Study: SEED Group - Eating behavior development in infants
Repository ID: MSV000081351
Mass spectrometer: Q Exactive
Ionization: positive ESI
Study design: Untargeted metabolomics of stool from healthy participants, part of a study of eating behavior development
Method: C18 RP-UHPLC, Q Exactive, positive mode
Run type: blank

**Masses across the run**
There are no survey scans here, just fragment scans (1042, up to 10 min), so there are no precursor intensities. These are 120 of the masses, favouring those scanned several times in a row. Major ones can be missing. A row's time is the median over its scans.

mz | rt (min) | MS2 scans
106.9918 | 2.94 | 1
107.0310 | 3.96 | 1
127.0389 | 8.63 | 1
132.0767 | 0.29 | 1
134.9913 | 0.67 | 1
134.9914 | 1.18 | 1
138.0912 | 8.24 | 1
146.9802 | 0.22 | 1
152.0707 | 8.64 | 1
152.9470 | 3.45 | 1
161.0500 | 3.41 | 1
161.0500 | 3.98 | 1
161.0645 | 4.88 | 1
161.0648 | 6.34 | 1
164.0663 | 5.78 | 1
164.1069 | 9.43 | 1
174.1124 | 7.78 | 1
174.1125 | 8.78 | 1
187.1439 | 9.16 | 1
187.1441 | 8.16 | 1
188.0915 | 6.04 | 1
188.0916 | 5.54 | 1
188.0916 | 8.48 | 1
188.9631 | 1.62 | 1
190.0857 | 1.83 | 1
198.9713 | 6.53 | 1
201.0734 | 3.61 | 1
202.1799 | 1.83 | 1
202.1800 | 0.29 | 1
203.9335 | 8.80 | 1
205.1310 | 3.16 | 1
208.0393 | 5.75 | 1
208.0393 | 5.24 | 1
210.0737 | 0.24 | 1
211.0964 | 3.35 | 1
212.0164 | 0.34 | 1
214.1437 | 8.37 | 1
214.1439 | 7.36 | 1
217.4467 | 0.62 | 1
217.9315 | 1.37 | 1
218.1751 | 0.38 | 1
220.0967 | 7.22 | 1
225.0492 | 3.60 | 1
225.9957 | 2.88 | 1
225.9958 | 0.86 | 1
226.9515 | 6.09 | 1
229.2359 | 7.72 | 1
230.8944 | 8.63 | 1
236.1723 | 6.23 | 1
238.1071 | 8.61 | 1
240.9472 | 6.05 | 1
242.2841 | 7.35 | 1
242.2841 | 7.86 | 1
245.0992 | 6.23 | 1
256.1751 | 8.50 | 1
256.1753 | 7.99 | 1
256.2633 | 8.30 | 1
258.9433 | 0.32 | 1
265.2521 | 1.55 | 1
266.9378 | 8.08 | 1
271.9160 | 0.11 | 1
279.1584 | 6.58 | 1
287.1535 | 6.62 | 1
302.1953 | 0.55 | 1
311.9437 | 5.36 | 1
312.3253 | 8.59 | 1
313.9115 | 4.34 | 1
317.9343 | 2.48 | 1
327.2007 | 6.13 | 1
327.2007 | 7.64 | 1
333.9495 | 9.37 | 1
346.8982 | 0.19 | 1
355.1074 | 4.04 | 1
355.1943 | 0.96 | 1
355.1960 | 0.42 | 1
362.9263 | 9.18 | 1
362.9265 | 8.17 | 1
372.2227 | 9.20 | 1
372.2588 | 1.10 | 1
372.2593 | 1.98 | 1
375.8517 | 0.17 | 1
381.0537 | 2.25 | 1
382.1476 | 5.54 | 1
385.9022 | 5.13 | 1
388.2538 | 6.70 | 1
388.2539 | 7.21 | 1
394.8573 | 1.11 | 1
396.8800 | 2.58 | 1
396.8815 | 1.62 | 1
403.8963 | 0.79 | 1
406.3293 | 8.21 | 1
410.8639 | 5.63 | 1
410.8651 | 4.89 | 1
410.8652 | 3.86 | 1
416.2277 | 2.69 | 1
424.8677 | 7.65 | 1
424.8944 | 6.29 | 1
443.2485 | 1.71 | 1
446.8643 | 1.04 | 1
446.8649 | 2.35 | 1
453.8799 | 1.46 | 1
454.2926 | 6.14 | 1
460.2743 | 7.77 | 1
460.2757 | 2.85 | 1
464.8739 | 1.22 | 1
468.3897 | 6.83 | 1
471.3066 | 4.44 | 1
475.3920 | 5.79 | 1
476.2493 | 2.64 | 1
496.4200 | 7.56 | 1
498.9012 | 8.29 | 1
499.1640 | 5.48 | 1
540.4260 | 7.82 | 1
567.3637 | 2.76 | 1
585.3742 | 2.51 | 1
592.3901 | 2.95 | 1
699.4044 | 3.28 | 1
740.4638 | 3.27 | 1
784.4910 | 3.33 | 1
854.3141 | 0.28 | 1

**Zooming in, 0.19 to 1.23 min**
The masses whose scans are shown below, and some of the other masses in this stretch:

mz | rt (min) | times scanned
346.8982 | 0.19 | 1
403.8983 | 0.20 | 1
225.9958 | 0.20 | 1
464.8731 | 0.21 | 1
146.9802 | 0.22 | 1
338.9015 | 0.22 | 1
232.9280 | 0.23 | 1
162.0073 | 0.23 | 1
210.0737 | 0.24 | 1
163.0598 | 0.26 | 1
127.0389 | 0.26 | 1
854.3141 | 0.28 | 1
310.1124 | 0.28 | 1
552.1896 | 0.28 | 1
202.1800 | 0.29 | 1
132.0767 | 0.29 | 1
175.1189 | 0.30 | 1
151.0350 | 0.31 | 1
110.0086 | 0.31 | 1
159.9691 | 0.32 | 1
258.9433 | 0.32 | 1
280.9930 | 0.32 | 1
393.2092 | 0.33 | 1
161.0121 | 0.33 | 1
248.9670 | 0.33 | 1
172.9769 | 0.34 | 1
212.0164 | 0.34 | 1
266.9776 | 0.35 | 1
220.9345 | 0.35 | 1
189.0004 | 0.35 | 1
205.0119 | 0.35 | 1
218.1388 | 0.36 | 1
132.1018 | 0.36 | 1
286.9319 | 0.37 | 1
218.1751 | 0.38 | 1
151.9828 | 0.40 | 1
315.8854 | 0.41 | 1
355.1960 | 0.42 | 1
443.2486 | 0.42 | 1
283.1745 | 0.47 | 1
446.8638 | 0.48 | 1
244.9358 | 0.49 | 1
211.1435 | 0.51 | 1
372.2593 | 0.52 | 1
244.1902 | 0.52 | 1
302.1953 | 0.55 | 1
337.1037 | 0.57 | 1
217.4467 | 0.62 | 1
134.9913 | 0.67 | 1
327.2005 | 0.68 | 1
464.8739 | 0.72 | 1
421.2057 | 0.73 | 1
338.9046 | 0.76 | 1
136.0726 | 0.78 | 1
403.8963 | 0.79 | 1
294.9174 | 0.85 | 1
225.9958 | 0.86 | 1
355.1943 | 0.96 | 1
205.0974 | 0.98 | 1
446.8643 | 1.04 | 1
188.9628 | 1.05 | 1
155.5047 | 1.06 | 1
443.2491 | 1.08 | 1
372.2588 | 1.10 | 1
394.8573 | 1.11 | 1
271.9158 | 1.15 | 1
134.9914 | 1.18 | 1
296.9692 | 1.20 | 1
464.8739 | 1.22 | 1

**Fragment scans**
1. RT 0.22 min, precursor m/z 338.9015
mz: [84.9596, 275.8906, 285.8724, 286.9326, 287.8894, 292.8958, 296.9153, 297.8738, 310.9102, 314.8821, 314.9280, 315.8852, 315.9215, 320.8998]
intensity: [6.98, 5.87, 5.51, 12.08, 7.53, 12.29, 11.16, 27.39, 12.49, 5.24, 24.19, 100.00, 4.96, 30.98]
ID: Likely inorganic or metal-containing ion. Estimated probability 0.80.

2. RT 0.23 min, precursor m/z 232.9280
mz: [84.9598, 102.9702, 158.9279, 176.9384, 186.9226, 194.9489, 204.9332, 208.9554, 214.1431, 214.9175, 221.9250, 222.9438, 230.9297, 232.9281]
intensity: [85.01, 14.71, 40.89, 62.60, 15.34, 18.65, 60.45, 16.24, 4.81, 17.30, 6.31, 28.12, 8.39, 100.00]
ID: Likely inorganic or metal-containing ion. Estimated probability 0.80.

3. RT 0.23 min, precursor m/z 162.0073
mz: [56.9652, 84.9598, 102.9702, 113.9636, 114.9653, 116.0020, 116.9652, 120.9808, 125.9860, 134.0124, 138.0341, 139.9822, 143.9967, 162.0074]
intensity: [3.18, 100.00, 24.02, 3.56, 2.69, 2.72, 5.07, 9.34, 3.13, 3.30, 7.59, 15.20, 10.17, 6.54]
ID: Likely metal adduct ion. Estimated probability 0.64.

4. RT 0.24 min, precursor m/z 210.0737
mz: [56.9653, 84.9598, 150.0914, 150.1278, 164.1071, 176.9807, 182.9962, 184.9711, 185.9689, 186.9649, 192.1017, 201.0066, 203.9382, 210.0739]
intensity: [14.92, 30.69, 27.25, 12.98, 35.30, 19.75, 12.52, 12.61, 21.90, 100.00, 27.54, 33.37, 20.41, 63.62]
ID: Best ion formula, uncertain: C8H13NNaO4+. This ion alone may not settle the call. Much of the strong signal is not assigned to this ion.

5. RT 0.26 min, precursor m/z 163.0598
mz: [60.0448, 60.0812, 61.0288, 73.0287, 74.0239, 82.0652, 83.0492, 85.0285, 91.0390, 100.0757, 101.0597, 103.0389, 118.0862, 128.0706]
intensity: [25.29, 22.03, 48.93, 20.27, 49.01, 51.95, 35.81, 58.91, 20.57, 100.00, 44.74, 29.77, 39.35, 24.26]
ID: Ion formula C6H11O5+; adduct and structure open.

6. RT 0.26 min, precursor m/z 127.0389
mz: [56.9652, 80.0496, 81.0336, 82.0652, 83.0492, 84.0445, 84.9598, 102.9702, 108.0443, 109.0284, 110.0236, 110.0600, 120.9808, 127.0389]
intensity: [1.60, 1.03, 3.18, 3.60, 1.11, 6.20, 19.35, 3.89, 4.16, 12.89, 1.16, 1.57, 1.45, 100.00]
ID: Ion formula C6H7O3+; adduct and structure open.

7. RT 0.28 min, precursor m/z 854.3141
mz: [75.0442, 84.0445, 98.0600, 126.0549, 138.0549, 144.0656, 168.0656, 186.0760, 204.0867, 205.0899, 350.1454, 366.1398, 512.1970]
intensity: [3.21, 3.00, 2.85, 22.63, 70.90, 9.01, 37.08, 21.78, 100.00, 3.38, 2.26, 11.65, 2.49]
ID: Likely formula C32H55NO25 ([M+H]+, ion C32H56NO25+). Estimated probability 0.99. Class: Organooxygen compounds.
Chance of each structure for C32H55NO25 [M+H]+:
- CC(=O)NC1C(OC2C(O)C(CO)OC(OC3C(CO)OC(O)C(O)C3O)C2O)OC(CO)C(OC2OC(C)C(O)C(O)C2O)C1OC1OC(CO)C(O)C(O)C1O: 5%
- Glycan LNFP III, CC(=O)NC1C(OC2C(O)C(CO)OC(OC3C(CO)OC(O)C(O)C3O)C2O)OC(CO)C(OC2OC(CO)C(O)C(O)C2O)C1OC1OC(C)C(O)C(O)C1O: 5%
- CC(=O)NC1C(OC2C(CO)OC(OC3C(CO)OC(O)C(O)C3O)C(O)C2O)OC(CO)C(OC2OC(CO)C(O)C(O)C2O)C1OC1OC(C)C(O)C(O)C1O: 4%
- Lacto-N-fucopentaose-2, CC(=O)NC1C(OC2C(O)C(CO)OC(OC(C(O)CO)C(O)C(O)C=O)C2O)OC(CO)C(OC2OC(C)C(O)C(O)C2O)C1OC1OC(CO)C(O)C(O)C1O: 4%
- none of these: 82%
Assigned peaks:
- 366.1398 = C14H24NO10+
- 204.0867 = C8H14NO5+
- 186.0760 = C8H12NO4+
- 168.0656 = C8H10NO3+
- 144.0656 = C6H10NO3+
- 138.0549 = C7H8NO2+
- 126.0549 = C6H8NO2+

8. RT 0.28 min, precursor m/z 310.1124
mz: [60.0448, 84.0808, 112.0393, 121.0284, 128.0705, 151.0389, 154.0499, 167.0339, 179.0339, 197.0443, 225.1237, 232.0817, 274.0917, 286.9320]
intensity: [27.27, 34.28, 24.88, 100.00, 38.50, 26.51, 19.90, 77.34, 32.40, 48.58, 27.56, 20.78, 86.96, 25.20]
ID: Best ion formula, uncertain: C12H16N5O5+. This scan alone may not settle the call. Estimated probability 0.55.
Assigned peaks:
- 232.0817 = C10H10N5O2+ (C2H6O3 lost)
- 197.0443 = C9H9O5+ (C3H7N5 lost)
- 179.0339 = C9H7O4+ (C3H9N5O lost)
- 167.0339 = C8H7O4+ (C4H9N5O lost)
- 154.0499 = C7H8NO3+ (C5H8N4O2 lost)
- 151.0389 = C8H7O3+ (C4H9N5O2 lost)
- 128.0705 = C6H10NO2+ (C6H6N4O3 lost)
- 121.0284 = C7H5O2+ (C5H11N5O3 lost)
- 112.0393 = C5H6NO2+ (C7H10N4O3 lost)
- 84.0808 = C5H10N+
- 60.0448 = C2H6NO+

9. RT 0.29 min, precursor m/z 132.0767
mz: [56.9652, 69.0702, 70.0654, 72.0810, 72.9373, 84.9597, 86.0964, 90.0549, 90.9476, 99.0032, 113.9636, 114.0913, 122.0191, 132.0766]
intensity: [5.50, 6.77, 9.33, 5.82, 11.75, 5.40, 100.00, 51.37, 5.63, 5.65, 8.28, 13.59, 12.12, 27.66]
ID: Ion formula C4H10N3O2+; adduct and structure open. This scan alone may not settle the call. Much of the strong signal is not assigned to this ion.

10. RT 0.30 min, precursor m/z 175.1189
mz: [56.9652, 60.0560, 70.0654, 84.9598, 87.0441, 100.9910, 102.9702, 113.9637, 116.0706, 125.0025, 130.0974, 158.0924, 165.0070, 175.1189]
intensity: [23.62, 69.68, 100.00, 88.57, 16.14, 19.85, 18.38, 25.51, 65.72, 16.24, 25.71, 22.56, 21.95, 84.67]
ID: Tentatively Arginine, NC(N)=NCCCC(N)C(=O)O (C6H14N4O2, [M+H]+). Estimated probability 0.70.
Chance of each structure for C6H14N4O2 [M+H]+:
- Arginine, NC(N)=NCCCC(N)C(=O)O: 70%
- none of these: 30%
Assigned peaks:
- 175.1189 = C6H15N4O2+ (precursor)
- 158.0924 = C6H12N3O2+ (NH3 lost)
- 130.0974 = C5H12N3O+ (CH3NO lost)
- 116.0706 = C5H10NO2+ (CH5N3 lost)
- 87.0441 = C4H7O2+ (C2H8N4 lost)
- 70.0654 = C4H8N+ (C2H7N3O2 lost)

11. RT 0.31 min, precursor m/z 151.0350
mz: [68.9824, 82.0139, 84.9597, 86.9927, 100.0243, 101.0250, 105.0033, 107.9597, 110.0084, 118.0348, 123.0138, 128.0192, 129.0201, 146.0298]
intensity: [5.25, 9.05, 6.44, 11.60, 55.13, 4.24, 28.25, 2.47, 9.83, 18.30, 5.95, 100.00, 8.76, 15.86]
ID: Reads as magnesium adduct ion (MgC5H7N2O2+). Estimated probability 0.79.

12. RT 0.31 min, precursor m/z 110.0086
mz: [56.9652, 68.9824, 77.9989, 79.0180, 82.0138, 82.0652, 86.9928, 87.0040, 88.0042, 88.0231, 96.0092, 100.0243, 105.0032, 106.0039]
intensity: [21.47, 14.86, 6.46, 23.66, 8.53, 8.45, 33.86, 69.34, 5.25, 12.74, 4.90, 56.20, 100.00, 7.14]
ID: Reads as magnesium adduct ion (MgC3H4NO2+). Estimated probability 0.88.

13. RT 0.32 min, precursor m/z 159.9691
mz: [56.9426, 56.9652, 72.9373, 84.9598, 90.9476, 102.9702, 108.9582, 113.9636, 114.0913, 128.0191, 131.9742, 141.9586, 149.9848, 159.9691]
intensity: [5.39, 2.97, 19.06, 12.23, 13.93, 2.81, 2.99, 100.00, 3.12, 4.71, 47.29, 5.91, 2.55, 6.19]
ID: Likely inorganic or metal-containing ion. Estimated probability 0.80.

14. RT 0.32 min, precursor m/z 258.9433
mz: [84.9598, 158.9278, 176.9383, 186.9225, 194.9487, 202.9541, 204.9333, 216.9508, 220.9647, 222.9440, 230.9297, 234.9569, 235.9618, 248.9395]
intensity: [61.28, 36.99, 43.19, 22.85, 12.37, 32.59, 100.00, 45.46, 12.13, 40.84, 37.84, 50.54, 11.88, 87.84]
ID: Likely inorganic or metal-containing ion. Estimated probability 0.80.

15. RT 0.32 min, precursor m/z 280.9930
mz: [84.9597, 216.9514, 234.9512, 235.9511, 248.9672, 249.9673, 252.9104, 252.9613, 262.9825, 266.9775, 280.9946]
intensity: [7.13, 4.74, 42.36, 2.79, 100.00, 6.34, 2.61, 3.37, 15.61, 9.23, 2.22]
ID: Likely inorganic or metal-containing ion. Estimated probability 0.80.

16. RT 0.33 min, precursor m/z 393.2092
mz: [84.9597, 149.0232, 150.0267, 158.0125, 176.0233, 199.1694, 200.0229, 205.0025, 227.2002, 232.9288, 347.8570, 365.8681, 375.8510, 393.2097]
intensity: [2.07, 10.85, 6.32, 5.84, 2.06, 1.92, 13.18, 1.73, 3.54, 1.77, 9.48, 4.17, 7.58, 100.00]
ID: Ion formula C16H34NaO9+; adduct and structure open. This ion alone may not settle the call.

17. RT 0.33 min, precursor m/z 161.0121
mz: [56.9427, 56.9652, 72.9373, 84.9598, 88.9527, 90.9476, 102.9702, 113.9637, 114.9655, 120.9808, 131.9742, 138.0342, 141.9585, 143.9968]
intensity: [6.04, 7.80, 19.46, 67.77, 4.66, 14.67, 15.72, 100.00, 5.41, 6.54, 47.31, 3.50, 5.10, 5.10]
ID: Reads as calcium adduct ion (CaC4H9O4+). This scan alone may not settle the call. Estimated probability 0.77.

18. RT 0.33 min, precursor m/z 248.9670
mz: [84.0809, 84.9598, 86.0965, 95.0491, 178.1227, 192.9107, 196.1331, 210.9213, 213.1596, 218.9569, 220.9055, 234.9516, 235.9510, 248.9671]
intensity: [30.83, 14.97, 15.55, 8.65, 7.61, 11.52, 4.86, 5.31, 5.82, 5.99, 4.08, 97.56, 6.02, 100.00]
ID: Likely inorganic or metal-containing ion. Estimated probability 0.80.

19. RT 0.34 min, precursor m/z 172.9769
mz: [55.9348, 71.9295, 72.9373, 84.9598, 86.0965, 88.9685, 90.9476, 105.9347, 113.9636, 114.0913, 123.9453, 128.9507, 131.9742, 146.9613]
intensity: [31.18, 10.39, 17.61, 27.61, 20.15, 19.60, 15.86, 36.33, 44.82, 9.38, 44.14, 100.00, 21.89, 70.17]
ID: Likely inorganic or metal-containing ion. Estimated probability 0.80.

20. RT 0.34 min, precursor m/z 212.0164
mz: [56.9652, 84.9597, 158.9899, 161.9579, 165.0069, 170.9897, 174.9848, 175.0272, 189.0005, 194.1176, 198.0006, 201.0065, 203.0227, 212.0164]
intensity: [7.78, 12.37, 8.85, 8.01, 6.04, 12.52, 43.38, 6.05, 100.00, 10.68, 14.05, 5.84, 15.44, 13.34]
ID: Reads as calcium adduct ion (CaC6H10N3OS+). Estimated probability 0.51.

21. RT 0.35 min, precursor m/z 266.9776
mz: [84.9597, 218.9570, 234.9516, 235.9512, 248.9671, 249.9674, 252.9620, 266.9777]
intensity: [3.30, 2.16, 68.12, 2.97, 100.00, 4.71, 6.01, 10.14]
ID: Likely inorganic or metal-containing ion. Estimated probability 0.80.

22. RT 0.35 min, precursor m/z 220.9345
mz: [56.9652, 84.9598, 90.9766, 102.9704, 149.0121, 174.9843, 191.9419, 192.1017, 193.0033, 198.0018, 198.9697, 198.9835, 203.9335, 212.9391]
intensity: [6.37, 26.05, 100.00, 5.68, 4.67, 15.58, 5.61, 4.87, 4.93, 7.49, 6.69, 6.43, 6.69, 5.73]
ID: Likely inorganic or metal-containing ion. Estimated probability 0.80.

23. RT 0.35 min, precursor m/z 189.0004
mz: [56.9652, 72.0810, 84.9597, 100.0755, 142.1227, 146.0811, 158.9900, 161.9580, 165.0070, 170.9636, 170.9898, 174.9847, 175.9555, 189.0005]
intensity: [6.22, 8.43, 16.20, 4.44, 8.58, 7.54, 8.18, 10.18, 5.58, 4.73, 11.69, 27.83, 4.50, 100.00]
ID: Reads as calcium adduct ion (CaC4H9N2O2S+). Estimated probability 0.54.

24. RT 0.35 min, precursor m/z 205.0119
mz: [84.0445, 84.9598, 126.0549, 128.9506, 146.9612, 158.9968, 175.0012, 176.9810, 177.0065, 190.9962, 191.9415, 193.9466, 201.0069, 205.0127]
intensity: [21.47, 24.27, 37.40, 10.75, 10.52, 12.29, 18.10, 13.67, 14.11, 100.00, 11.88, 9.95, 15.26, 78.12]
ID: Neutral losses: C2H4 to 176.9810, CH2O to 175.0012.

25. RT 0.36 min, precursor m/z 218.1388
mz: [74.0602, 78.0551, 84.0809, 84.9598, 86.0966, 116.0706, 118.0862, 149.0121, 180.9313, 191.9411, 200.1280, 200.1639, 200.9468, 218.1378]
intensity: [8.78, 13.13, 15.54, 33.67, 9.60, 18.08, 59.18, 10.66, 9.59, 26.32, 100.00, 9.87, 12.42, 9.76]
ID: Best ion formula, uncertain: C10H20NO4+. Estimated probability 0.86.
Assigned peaks:
- 218.1378 = C10H20NO4+ (precursor)
- 200.1280 = C10H18NO3+ (H2O lost)
- 118.0862 = C5H12NO2+ (C5H8O2 lost)
- 116.0706 = C5H10NO2+ (C5H10O2 lost)
- 86.0966 = C5H12N+ (C5H8O4 lost)
- 84.0809 = C5H10N+ (C5H10O4 lost)
- 78.0551 = C2H8NO2+ (C8H12O2 lost)
- 74.0602 = C3H8NO+ (C7H12O3 lost)

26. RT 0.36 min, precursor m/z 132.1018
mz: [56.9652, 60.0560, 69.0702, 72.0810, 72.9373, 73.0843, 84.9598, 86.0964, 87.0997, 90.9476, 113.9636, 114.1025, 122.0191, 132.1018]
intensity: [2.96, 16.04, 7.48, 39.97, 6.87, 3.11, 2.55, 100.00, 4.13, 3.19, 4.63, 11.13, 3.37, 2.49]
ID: Likely formula C6H13NO2 ([M+H]+, ion C6H14NO2+). This scan alone may not settle the call. Estimated probability 0.93.
Chance of each structure for C6H13NO2 [M+H]+:
- Leucine, CC(C)CC(N)C(=O)O: 26%
- Isoleucine, CCC(C)C(N)C(=O)O: 11%
- Norleucine, CCCCC(N)C(=O)O: 5%
- none of these: 58%
Assigned peaks:
- 132.1018 = C6H14NO2+ (precursor)
- 86.0964 = C5H12N+ (CH2O2 lost)
- 72.0810 = C4H10N+ (C2H4O2 lost)
- 69.0702 = C5H9+ (CH5NO2 lost)

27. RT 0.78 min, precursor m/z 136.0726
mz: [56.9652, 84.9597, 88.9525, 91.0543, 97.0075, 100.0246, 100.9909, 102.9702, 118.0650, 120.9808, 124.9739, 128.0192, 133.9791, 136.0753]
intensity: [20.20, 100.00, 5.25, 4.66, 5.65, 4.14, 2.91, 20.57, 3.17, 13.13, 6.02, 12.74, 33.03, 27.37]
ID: Best ion formula, uncertain: C6H11NNaO+. This ion alone may not settle the call. Much of the strong signal is not assigned to this ion.

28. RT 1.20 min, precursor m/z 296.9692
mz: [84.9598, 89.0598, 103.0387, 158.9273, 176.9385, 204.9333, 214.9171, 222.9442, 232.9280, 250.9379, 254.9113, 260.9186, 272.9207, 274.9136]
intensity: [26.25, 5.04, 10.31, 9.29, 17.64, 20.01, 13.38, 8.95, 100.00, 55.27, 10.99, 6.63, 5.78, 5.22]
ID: Likely inorganic or metal-containing ion. Estimated probability 0.80.

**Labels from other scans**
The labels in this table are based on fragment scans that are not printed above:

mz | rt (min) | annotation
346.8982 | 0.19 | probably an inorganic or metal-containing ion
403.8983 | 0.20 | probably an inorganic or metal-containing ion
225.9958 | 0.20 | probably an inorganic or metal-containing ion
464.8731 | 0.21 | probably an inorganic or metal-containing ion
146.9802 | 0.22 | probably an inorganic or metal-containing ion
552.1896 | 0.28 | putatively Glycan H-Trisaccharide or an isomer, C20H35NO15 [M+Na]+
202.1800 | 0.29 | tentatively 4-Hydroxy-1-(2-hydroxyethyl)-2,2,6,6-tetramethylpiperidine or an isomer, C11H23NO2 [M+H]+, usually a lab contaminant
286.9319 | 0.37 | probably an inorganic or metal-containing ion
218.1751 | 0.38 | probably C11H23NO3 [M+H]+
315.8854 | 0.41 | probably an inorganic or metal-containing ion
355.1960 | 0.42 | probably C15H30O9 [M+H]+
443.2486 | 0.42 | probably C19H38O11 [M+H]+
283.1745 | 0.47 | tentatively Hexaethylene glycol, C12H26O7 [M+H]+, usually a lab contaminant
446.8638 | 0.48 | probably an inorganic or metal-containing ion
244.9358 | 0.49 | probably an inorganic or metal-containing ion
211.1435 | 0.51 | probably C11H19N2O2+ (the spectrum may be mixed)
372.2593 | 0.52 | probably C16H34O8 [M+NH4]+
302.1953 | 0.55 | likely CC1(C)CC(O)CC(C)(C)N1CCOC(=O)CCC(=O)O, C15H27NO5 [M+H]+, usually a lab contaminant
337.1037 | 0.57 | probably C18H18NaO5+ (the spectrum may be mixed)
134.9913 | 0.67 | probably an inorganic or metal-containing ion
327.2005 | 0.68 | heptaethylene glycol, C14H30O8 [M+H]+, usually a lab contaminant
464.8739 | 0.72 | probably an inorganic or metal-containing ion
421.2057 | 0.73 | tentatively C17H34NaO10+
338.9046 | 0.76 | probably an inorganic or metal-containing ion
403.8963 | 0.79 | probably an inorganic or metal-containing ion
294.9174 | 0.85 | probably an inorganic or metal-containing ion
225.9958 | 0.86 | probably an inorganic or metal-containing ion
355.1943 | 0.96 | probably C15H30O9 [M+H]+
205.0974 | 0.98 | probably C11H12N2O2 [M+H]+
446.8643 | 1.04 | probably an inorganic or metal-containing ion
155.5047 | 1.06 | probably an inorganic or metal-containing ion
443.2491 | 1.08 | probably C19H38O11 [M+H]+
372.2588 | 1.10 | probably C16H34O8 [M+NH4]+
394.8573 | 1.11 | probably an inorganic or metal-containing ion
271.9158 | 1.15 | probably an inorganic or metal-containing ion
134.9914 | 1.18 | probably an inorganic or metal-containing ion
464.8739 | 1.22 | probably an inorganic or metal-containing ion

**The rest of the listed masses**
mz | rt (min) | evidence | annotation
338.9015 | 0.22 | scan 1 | probably an inorganic or metal-containing ion
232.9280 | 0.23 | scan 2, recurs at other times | probably an inorganic or metal-containing ion (perhaps background, or a peak's tail)
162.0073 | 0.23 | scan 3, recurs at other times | probably a metal adduct ion (perhaps background, or a peak's tail)
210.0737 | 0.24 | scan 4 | tentatively C8H13NNaO4+ (the spectrum may be mixed)
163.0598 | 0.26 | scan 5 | probably C6H11O5+
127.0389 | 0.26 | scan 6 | probably C6H7O3+
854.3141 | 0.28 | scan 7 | probably C32H55NO25 [M+H]+
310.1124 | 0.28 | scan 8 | tentatively C12H16N5O5+
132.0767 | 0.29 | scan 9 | probably C4H10N3O2+ (the spectrum may be mixed)
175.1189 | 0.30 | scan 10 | tentatively Arginine, C6H14N4O2 [M+H]+
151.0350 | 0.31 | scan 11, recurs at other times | probably a magnesium adduct ion (perhaps background, or a peak's tail)
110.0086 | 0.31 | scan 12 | probably a magnesium adduct ion
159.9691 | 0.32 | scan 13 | probably an inorganic or metal-containing ion
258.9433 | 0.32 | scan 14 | probably an inorganic or metal-containing ion
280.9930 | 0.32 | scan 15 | probably an inorganic or metal-containing ion
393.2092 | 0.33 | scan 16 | probably C16H34NaO9+
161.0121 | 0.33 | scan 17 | probably a calcium adduct ion
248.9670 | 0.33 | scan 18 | probably an inorganic or metal-containing ion
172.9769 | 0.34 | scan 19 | probably an inorganic or metal-containing ion
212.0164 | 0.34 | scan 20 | probably a calcium adduct ion
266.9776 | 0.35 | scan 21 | probably an inorganic or metal-containing ion
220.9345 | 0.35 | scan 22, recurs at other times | probably an inorganic or metal-containing ion (perhaps background, or a peak's tail)
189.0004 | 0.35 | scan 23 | probably a calcium adduct ion
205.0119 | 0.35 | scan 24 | not assigned
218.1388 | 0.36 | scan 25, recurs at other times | tentatively C10H20NO4+ (perhaps background, or a peak's tail)
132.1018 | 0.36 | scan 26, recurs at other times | probably C6H13NO2 [M+H]+ (perhaps background, or a peak's tail)
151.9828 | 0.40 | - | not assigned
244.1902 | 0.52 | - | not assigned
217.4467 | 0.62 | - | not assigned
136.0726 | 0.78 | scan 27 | tentatively C6H11NNaO+ (the spectrum may be mixed)
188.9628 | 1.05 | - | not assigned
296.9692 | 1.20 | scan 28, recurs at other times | probably an inorganic or metal-containing ion (perhaps background, or a peak's tail)